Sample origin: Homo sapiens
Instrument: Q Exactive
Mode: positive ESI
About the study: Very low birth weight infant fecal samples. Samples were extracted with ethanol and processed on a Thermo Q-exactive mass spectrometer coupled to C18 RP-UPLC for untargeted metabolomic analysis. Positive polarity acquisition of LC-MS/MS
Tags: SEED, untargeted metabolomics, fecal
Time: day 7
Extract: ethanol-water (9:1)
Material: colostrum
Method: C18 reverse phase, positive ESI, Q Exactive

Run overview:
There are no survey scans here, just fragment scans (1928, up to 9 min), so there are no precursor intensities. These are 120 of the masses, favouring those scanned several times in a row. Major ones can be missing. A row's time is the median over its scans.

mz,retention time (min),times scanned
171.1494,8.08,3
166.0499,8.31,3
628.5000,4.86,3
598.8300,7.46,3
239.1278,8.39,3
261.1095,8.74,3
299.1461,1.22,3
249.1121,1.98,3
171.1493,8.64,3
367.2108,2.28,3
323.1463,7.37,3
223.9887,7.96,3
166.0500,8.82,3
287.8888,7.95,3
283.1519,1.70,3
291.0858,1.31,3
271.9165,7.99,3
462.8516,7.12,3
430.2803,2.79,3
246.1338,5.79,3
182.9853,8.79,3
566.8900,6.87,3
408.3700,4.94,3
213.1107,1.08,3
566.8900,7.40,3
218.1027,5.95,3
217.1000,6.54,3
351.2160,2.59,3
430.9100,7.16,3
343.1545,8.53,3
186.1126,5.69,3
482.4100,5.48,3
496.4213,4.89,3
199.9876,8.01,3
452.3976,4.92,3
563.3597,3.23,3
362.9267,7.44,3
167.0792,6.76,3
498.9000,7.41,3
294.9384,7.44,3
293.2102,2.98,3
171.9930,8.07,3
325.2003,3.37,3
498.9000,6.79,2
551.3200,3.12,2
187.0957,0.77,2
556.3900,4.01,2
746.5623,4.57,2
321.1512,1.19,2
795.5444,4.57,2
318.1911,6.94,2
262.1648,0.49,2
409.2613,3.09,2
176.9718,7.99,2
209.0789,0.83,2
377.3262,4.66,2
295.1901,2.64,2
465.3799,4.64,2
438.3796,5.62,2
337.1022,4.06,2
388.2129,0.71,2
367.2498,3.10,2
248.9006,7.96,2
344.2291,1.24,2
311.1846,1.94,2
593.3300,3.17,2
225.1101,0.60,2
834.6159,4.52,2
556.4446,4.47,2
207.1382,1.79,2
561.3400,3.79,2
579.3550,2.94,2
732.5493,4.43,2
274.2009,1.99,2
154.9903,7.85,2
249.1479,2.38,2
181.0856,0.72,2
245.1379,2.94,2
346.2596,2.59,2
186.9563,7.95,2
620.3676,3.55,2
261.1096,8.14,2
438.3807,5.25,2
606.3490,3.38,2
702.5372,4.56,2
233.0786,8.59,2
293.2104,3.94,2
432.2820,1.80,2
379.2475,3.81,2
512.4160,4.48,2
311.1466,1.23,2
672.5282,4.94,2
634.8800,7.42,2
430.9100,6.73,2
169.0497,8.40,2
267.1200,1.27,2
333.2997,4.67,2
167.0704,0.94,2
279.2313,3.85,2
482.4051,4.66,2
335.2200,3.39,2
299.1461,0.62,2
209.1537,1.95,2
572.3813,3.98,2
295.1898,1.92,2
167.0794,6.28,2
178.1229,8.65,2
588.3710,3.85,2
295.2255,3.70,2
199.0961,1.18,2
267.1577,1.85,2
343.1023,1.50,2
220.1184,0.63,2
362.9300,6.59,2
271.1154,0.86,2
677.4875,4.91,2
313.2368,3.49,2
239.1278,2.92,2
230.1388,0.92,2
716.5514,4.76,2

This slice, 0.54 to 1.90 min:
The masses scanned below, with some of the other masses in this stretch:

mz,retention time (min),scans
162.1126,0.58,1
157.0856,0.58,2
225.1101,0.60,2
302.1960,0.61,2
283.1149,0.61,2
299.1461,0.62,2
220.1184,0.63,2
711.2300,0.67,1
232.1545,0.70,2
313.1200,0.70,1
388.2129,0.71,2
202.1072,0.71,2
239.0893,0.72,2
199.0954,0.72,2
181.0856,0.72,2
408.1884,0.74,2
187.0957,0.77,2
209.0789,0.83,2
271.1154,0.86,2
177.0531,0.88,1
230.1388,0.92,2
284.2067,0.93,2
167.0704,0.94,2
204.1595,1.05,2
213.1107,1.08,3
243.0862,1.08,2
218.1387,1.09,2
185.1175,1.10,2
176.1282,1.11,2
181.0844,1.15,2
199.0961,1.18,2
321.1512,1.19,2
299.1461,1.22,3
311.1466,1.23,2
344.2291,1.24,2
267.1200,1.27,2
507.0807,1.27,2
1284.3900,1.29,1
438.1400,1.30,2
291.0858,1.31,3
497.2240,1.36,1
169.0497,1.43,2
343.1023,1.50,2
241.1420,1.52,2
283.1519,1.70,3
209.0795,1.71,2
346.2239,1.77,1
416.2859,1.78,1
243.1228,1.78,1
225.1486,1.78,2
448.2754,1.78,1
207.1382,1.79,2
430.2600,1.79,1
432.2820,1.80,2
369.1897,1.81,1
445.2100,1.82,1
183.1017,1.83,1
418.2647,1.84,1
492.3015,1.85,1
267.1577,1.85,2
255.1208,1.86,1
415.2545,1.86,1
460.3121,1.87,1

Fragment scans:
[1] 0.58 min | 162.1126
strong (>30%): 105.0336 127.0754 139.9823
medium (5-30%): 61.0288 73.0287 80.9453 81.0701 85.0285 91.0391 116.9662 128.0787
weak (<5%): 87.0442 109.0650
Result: C7H16NO3+; most likely C7H12O3 as [M+NH4]+. No structure assigned.
Assigned peaks: 127.0754 C7H11O2+ loss of H2O + NH3 | 109.0650 C7H9O+ loss of 2 H2O + NH3 | 91.0391 C3H7O3+ loss of C4H9N | 87.0442 C4H7O2+ loss of C3H9NO | 85.0285 C4H5O2+ | 81.0701 C6H9+ | 73.0287 C3H5O2+ loss of C4H11NO | 61.0288 C2H5O2+

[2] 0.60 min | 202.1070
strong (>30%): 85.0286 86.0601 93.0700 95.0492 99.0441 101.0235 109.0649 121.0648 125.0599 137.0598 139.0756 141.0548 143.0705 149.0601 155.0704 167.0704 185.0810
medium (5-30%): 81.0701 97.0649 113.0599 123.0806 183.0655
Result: Ion formula C9H16NO4+; adduct and structure open.
Assigned peaks: 185.0810 C9H13O4+ loss of NH3 | 167.0704 C9H11O3+ loss of H2O + NH3 | 155.0704 C8H11O3+ loss of CH5NO | 149.0601 C9H9O2+ loss of 2 H2O + NH3 | 143.0705 C7H11O3+ loss of C2H5NO | 141.0548 C7H9O3+ loss of C2H7NO | 139.0756 C8H11O2+ loss of CH5NO2 | 137.0598 C8H9O2+ | 125.0599 C7H9O2+ loss of C2H7NO2 | 121.0648 C8H9O+ | 113.0599 C6H9O2+ loss of C3H7NO2 | 109.0649 C7H9O+ loss of C2H7NO3 | 101.0235 C4H5O3+ | 99.0441 C5H7O2+ | 97.0649 C6H9O+ | 95.0492 C6H7O+ | 93.0700 C7H9+ | 85.0286 C4H5O2+ | 81.0701 C6H9+

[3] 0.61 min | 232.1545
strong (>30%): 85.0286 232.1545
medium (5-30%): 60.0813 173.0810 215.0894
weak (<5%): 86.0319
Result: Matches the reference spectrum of CAR 4:0: C11H21NO4, ion [M+H]+.
Assigned peaks: 232.1545 C11H22NO4+ precursor | 173.0810 C8H13O4+ loss of C3H9N | 85.0286 C4H5O2+ | 60.0813 C3H10N+

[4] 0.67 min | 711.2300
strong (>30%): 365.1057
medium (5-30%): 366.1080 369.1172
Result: Ranked ion formulas (unconfirmed): C37H43O10S2+ 0.09. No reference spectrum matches.

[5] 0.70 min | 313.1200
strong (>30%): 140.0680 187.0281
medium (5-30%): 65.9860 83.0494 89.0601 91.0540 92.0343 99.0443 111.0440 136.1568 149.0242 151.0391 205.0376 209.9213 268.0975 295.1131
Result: Mass differences fit CH3NO to 268.0975. Fragments with one fitting formula: 99.0443 C5H7O2+, 91.0540 C7H7+, 89.0601 C4H9O2+, 83.0494 C5H7O+. No confident formula. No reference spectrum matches.

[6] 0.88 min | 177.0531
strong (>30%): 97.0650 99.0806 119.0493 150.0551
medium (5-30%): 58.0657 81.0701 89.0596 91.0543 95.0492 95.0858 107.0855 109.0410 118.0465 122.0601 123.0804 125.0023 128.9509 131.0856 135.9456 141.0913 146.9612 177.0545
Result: Probably not a sample metabolite as such: calcium adduct ion, CaC4H13N2O3+.

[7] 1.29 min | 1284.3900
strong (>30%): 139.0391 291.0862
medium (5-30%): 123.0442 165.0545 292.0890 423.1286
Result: Fragments with one fitting formula: 139.0391 C7H7O3+, 123.0442 C7H7O2+. No confident formula. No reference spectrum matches.

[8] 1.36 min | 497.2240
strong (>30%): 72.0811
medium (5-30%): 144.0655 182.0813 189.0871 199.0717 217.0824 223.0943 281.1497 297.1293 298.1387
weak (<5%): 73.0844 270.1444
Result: Fragments with one fitting formula: 144.0655 C6H10NO3+, 72.0811 C4H10N+. No confident formula. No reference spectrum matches.

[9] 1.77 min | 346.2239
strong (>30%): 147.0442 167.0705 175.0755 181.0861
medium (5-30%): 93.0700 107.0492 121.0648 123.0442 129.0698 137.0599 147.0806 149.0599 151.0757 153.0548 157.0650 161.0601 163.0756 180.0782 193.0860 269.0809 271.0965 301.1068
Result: Probably not a sample metabolite as such: calcium adduct ion, CaC12H35N4O3Na+.

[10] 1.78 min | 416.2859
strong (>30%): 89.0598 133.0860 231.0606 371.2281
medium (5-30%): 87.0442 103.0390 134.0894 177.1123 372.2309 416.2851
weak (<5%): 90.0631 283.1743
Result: C18H42NO9+; most likely C18H38O9 as [M+NH4]+. No structure assigned.
Assigned peaks: 416.2851 C18H42NO9+ precursor | 371.2281 C16H35O9+ loss of C2H7N | 283.1743 C12H27O7+ | 177.1123 C8H17O4+ | 133.0860 C6H13O3+ | 103.0390 C4H7O3+ | 89.0598 C4H9O2+ | 87.0442 C4H7O2+
Structure candidates for C18H38O9 [M+NH4]+, most likely first: 0.41 3,6,9,12,15,18,21,24-octaoxahexacosan-1-ol, CCOCCOCCOCCOCCOCCOCCOCCOCCO | 0.59 none of these

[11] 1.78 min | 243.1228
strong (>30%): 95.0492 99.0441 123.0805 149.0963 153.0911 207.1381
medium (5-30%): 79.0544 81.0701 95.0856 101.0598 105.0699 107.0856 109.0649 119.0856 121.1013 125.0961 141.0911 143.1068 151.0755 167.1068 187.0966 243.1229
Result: C12H19O5+; most likely C12H18O5 as [M+H]+. No structure assigned.
Assigned peaks: 243.1229 C12H19O5+ precursor | 187.0966 C9H15O4+ loss of C3H4O | 167.1068 C10H15O2+ loss of C2H4O3 | 153.0911 C9H13O2+ loss of C3H6O3 | 151.0755 C9H11O2+ loss of C3H8O3 | 149.0963 C10H13O+ loss of C2H6O4 | 143.1068 C8H15O2+ | 141.0911 C8H13O2+ | 119.0856 C9H11+ | 109.0649 C7H9O+ | 107.0856 C8H11+ | 105.0699 C8H9+ | 101.0598 C5H9O2+ | 99.0441 C5H7O2+ | 95.0856 C7H11+ | 95.0492 C6H7O+ | 81.0701 C6H9+ | 79.0544 C6H7+

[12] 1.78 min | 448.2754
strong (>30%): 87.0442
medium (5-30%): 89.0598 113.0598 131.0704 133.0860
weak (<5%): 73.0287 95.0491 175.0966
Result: Tentative composition C18H42NO11+.
Assigned peaks: 175.0966 C8H15O4+ | 133.0860 C6H13O3+ | 131.0704 C6H11O3+ | 113.0598 C6H9O2+ | 95.0491 C6H7O+ | 89.0598 C4H9O2+ | 87.0442 C4H7O2+ | 73.0287 C3H5O2+

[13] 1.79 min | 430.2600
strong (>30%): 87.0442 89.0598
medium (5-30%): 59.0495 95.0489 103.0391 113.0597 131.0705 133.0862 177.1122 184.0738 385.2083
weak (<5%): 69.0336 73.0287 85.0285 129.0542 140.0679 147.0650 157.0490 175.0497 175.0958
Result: Probably not a sample metabolite as such: magnesium adduct ion, MgC16H39N4O6Na+.

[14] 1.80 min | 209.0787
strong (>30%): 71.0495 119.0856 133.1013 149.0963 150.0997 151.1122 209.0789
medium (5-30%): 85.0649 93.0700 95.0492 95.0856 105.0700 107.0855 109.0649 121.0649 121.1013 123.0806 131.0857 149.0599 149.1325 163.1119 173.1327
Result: Fragments with one fitting formula: 109.0649 C7H9O+, 107.0855 C8H11+, 95.0856 C7H11+, 93.0700 C7H9+, 85.0649 C5H9O+, 71.0495 C4H7O+. No confident formula. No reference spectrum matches.

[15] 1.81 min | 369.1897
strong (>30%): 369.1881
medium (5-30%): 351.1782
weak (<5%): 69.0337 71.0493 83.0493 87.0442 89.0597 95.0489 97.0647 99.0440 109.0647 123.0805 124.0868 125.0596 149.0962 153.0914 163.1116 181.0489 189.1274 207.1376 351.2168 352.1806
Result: Mass differences fit H2O to 351.1782, C6H10O5 to 207.1376, C6H12O6 to 189.1274. Ranked ion formulas (unconfirmed): C17H30NaO7+ 0.54; C13H30N4O6P+ 0.08. If right, neutral C17H30O7, [M+Na]+. Under C17H30NaO7+: fragments: 351.1782 C17H28NaO6+, 207.1376 C13H19O2+, 189.1274 C13H17O+, 181.0489 C9H9O4+, 163.1116 C11H15O+, 153.0914 C9H13O2+, 149.0962 C10H13O+, 125.0596 C7H9O2+, 109.0647 C7H9O+, 99.0440 C5H7O2+, 97.0647 C6H9O+, 95.0489 C6H7O+, 89.0597 C4H9O2+, 87.0442 C4H7O2+, 83.0493 C5H7O+, 71.0493 C4H7O+, 69.0337 C4H5O+. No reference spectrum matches.

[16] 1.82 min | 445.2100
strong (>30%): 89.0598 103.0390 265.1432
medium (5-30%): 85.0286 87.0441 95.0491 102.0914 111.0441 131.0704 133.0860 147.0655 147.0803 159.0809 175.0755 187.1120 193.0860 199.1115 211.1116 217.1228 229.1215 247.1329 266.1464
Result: [M+H]+ of C21H32O10; a weak lead is dihydrophaseic acid 4-O-glucoside, CC(C=CC1(O)C2(C)COC1(C)CC(OC1OC(CO)C(O)C(O)C1O)C2)=CC(=O)O or something close to it.
Assigned peaks: 265.1432 C15H21O4+ | 247.1329 C15H19O3+ | 229.1215 C15H17O2+ | 217.1228 C14H17O2+ | 211.1116 C15H15O+ | 199.1115 C14H15O+ | 193.0860 C11H13O3+ | 187.1120 C13H15O+ | 175.0755 C11H11O2+ | 159.0809 C11H11O+ | 147.0803 C10H11O+ | 147.0655 C6H11O4+ | 133.0860 C6H13O3+ | 131.0704 C6H11O3+ | 111.0441 C6H7O2+ | 103.0390 C4H7O3+ | 95.0491 C6H7O+ | 89.0598 C4H9O2+ | 87.0441 C4H7O2+ | 85.0286 C4H5O2+
Structure candidates for C21H32O10 [M+H]+, most likely first: 0.27 dihydrophaseic acid 4-O-glucoside, CC(C=CC1(O)C2(C)COC1(C)CC(OC1OC(CO)C(O)C(O)C1O)C2)=CC(=O)O | 0.73 none of these

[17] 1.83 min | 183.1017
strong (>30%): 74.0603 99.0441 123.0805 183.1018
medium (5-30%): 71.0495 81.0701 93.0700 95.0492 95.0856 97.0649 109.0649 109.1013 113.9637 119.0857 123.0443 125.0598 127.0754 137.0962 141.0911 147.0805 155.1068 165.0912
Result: C10H15O3+; most likely C10H14O3 as [M+H]+. No structure assigned.
Assigned peaks: 183.1018 C10H15O3+ precursor | 165.0912 C10H13O2+ loss of H2O | 155.1068 C9H15O2+ loss of CO | 147.0805 C10H11O+ loss of 2 H2O | 141.0911 C8H13O2+ loss of C2H2O | 137.0962 C9H13O+ loss of CH2O2 | 127.0754 C7H11O2+ loss of C3H4O | 125.0598 C7H9O2+ loss of C3H6O | 123.0443 C7H7O2+ loss of C3H8O | 119.0857 C9H11+ loss of CH2O2 + H2O | 109.1013 C8H13+ loss of C2H2O3 | 109.0649 C7H9O+ loss of C3H6O2 | 99.0441 C5H7O2+ loss of C5H8O | 97.0649 C6H9O+ loss of C4H6O2 | 95.0856 C7H11+ loss of C3H4O3 | 95.0492 C6H7O+ loss of C4H8O2 | 93.0700 C7H9+ loss of C3H6O3 | 81.0701 C6H9+ | 71.0495 C4H7O+

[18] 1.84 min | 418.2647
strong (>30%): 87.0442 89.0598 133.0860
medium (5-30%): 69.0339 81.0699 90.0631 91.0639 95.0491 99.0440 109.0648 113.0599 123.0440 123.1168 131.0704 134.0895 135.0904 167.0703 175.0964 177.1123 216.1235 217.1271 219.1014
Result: C17H40NO10+; most likely C17H36O10 as [M+NH4]+. No structure assigned. A better scan would help confirm this.
Assigned peaks: 219.1014 C13H15O3+ | 216.1235 C10H18NO4+ | 177.1123 C8H17O4+ | 175.0964 C8H15O4+ | 167.0703 C9H11O3+ | 133.0860 C6H13O3+ | 131.0704 C6H11O3+ | 123.1168 C9H15+ | 123.0440 C7H7O2+ | 113.0599 C6H9O2+ | 109.0648 C7H9O+ | 99.0440 C5H7O2+ | 95.0491 C6H7O+ | 89.0598 C4H9O2+ | 87.0442 C4H7O2+ | 81.0699 C6H9+ | 69.0339 C4H5O+
Structure candidates for C17H36O10 [M+NH4]+, most likely first: 0.12 COC(O)COCCOCCOCCOCCOCCOCCOCCO | 0.88 none of these

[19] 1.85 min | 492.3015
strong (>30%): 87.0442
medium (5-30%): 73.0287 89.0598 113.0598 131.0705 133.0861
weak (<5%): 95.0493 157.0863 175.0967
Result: [M+NH4]+ of C20H42O12; a weak lead is OCCOCCOCCOCCOCCOOCCOCCOCCOCCOCCO or something close to it. Likely class: Organooxygen compounds.
Assigned peaks: 175.0967 C8H15O4+ | 157.0863 C8H13O3+ | 133.0861 C6H13O3+ | 131.0705 C6H11O3+ | 113.0598 C6H9O2+ | 95.0493 C6H7O+ | 89.0598 C4H9O2+ | 87.0442 C4H7O2+ | 73.0287 C3H5O2+
Structure candidates for C20H42O12 [M+NH4]+, most likely first: 0.20 OCCOCCOCCOCCOCCOOCCOCCOCCOCCOCCO | 0.80 none of these

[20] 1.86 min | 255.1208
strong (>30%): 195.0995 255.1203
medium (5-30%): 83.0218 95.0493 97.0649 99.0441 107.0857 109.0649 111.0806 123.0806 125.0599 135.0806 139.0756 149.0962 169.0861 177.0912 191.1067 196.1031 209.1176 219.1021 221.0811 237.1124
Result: Tentative composition C11H20NaO5+.
Assigned peaks: 255.1203 C11H20NaO5+ precursor | 195.0995 C9H16NaO3+ loss of C2H4O2 | 177.0912 C11H13O2+ | 169.0861 C9H13O3+ | 149.0962 C10H13O+ | 139.0756 C8H11O2+ | 125.0599 C7H9O2+ | 111.0806 C7H11O+ | 109.0649 C7H9O+ | 107.0857 C8H11+ | 99.0441 C5H7O2+ | 97.0649 C6H9O+ | 95.0493 C6H7O+

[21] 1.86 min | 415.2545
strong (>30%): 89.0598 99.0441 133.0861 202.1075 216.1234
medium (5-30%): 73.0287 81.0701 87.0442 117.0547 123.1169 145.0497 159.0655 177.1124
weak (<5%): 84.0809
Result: [M+H]+ of C18H38O10, probably Nonaethylene glycol, OCCOCCOCCOCCOCCOCCOCCOCCOCCO.
Assigned peaks: 177.1124 C8H17O4+ (piece *CCOCCOCCOCCO) | 159.0655 C7H11O4+ | 145.0497 C6H9O4+ | 133.0861 C6H13O3+ (piece *CCOCCOCCO) | 123.1169 C9H15+ | 117.0547 C5H9O3+ | 99.0441 C5H7O2+ | 89.0598 C4H9O2+ (piece *CCOCCO) | 87.0442 C4H7O2+ | 81.0701 C6H9+ | 73.0287 C3H5O2+
Structure candidates for C18H38O10 [M+H]+, most likely first: 0.76 Nonaethylene glycol, OCCOCCOCCOCCOCCOCCOCCOCCOCCO | 0.24 none of these

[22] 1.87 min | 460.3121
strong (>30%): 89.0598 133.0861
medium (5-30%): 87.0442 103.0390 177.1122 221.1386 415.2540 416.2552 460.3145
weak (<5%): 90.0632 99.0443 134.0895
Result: Tentatively PEG-10EO, CCOCCOCCOCCOCCOCCOCCOCCOCCOCCO (C20H42O10, [M+NH4]+). Likely class: Organooxygen compounds.
Assigned peaks: 460.3145 C20H46NO10+ precursor | 415.2540 C18H39O10+ loss of C2H7N | 221.1386 C10H21O5+ | 177.1122 C8H17O4+ | 133.0861 C6H13O3+ | 103.0390 C4H7O3+ | 99.0443 C5H7O2+ | 89.0598 C4H9O2+ | 87.0442 C4H7O2+
Structure candidates for C20H42O10 [M+NH4]+, most likely first: 0.54 PEG-10EO, CCOCCOCCOCCOCCOCCOCCOCCOCCOCCO | 0.46 none of these

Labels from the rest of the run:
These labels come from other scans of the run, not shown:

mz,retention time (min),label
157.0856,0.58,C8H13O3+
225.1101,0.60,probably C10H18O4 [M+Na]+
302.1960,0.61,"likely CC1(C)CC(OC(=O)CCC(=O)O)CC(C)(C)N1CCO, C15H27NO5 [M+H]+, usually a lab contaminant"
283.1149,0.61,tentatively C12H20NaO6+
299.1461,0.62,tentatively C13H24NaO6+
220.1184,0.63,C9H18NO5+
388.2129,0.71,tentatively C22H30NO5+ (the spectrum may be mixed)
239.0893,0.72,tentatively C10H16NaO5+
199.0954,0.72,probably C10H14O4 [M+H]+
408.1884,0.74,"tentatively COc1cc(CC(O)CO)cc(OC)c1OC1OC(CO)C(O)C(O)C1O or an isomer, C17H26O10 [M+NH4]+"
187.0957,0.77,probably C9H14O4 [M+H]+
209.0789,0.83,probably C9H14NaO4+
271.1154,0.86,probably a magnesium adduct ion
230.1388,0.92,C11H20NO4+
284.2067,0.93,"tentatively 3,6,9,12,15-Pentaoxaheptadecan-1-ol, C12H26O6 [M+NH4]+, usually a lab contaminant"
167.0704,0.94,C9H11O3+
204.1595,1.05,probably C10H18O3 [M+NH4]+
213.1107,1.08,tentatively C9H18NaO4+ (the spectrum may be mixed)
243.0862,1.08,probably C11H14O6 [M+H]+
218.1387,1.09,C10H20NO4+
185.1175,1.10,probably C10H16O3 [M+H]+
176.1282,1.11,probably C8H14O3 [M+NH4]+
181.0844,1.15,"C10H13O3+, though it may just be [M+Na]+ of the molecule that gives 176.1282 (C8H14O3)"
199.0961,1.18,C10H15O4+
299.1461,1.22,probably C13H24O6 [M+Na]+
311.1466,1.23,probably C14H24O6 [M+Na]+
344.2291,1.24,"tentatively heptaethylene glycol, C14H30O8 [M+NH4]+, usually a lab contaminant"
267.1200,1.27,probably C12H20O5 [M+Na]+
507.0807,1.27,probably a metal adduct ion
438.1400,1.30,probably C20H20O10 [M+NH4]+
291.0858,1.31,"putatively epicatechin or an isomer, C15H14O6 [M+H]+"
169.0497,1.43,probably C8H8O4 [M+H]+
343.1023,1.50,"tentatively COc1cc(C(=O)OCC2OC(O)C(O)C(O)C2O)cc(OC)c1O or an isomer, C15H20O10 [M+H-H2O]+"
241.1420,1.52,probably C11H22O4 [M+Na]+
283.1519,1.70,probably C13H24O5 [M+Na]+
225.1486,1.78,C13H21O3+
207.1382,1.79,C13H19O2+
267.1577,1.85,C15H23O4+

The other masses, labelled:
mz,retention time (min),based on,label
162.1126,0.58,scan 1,probably C7H12O3 [M+NH4]+
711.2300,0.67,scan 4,unknown
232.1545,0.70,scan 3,"putatively CAR 4:0, C11H21NO4 [M+H]+"
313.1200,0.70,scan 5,unknown
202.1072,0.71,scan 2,C9H16NO4+
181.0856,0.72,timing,probably [M+H-H2O]+ of the molecule that gives 199.0954 (C10H14O4)
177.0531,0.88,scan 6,probably a calcium adduct ion
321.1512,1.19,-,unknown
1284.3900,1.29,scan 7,unknown
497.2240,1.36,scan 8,unknown
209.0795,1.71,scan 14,unknown
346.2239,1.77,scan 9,probably a calcium adduct ion
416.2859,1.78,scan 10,"probably C18H38O9 [M+NH4]+, in a PEG-type series, so probably a contaminant"
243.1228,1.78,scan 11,probably C12H18O5 [M+H]+
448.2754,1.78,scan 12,"tentatively C18H42NO11+, in a PEG-type series, so probably a contaminant"
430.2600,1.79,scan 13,probably a magnesium adduct ion
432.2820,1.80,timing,"probably [M+NH4]+ of the molecule that gives 415.2545 (likely Nonaethylene glycol), usually a lab contaminant"
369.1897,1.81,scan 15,unknown
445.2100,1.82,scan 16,"tentatively dihydrophaseic acid 4-O-glucoside or an isomer, C21H32O10 [M+H]+"
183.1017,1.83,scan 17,probably C10H14O3 [M+H]+
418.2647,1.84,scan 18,probably C17H36O10 [M+NH4]+
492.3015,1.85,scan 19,"tentatively OCCOCCOCCOCCOCCOOCCOCCOCCOCCOCCO or an isomer, C20H42O12 [M+NH4]+, usually a lab contaminant"
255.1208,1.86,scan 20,tentatively C11H20NaO5+
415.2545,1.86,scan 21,"likely Nonaethylene glycol, C18H38O10 [M+H]+, usually a lab contaminant"
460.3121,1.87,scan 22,"tentatively PEG-10EO, C20H42O10 [M+NH4]+, usually a lab contaminant"

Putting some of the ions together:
- At 0.72 min, 2 masses probably come from one molecule, C10H14O4: 199.0954 [M+H]+ and 181.0856 [M+H-H2O]+.
- At 1.86 min, 2 masses probably come from one molecule, likely Nonaethylene glycol (C18H38O10), usually a lab contaminant: 415.2545 [M+H]+ and 432.2820 [M+NH4]+.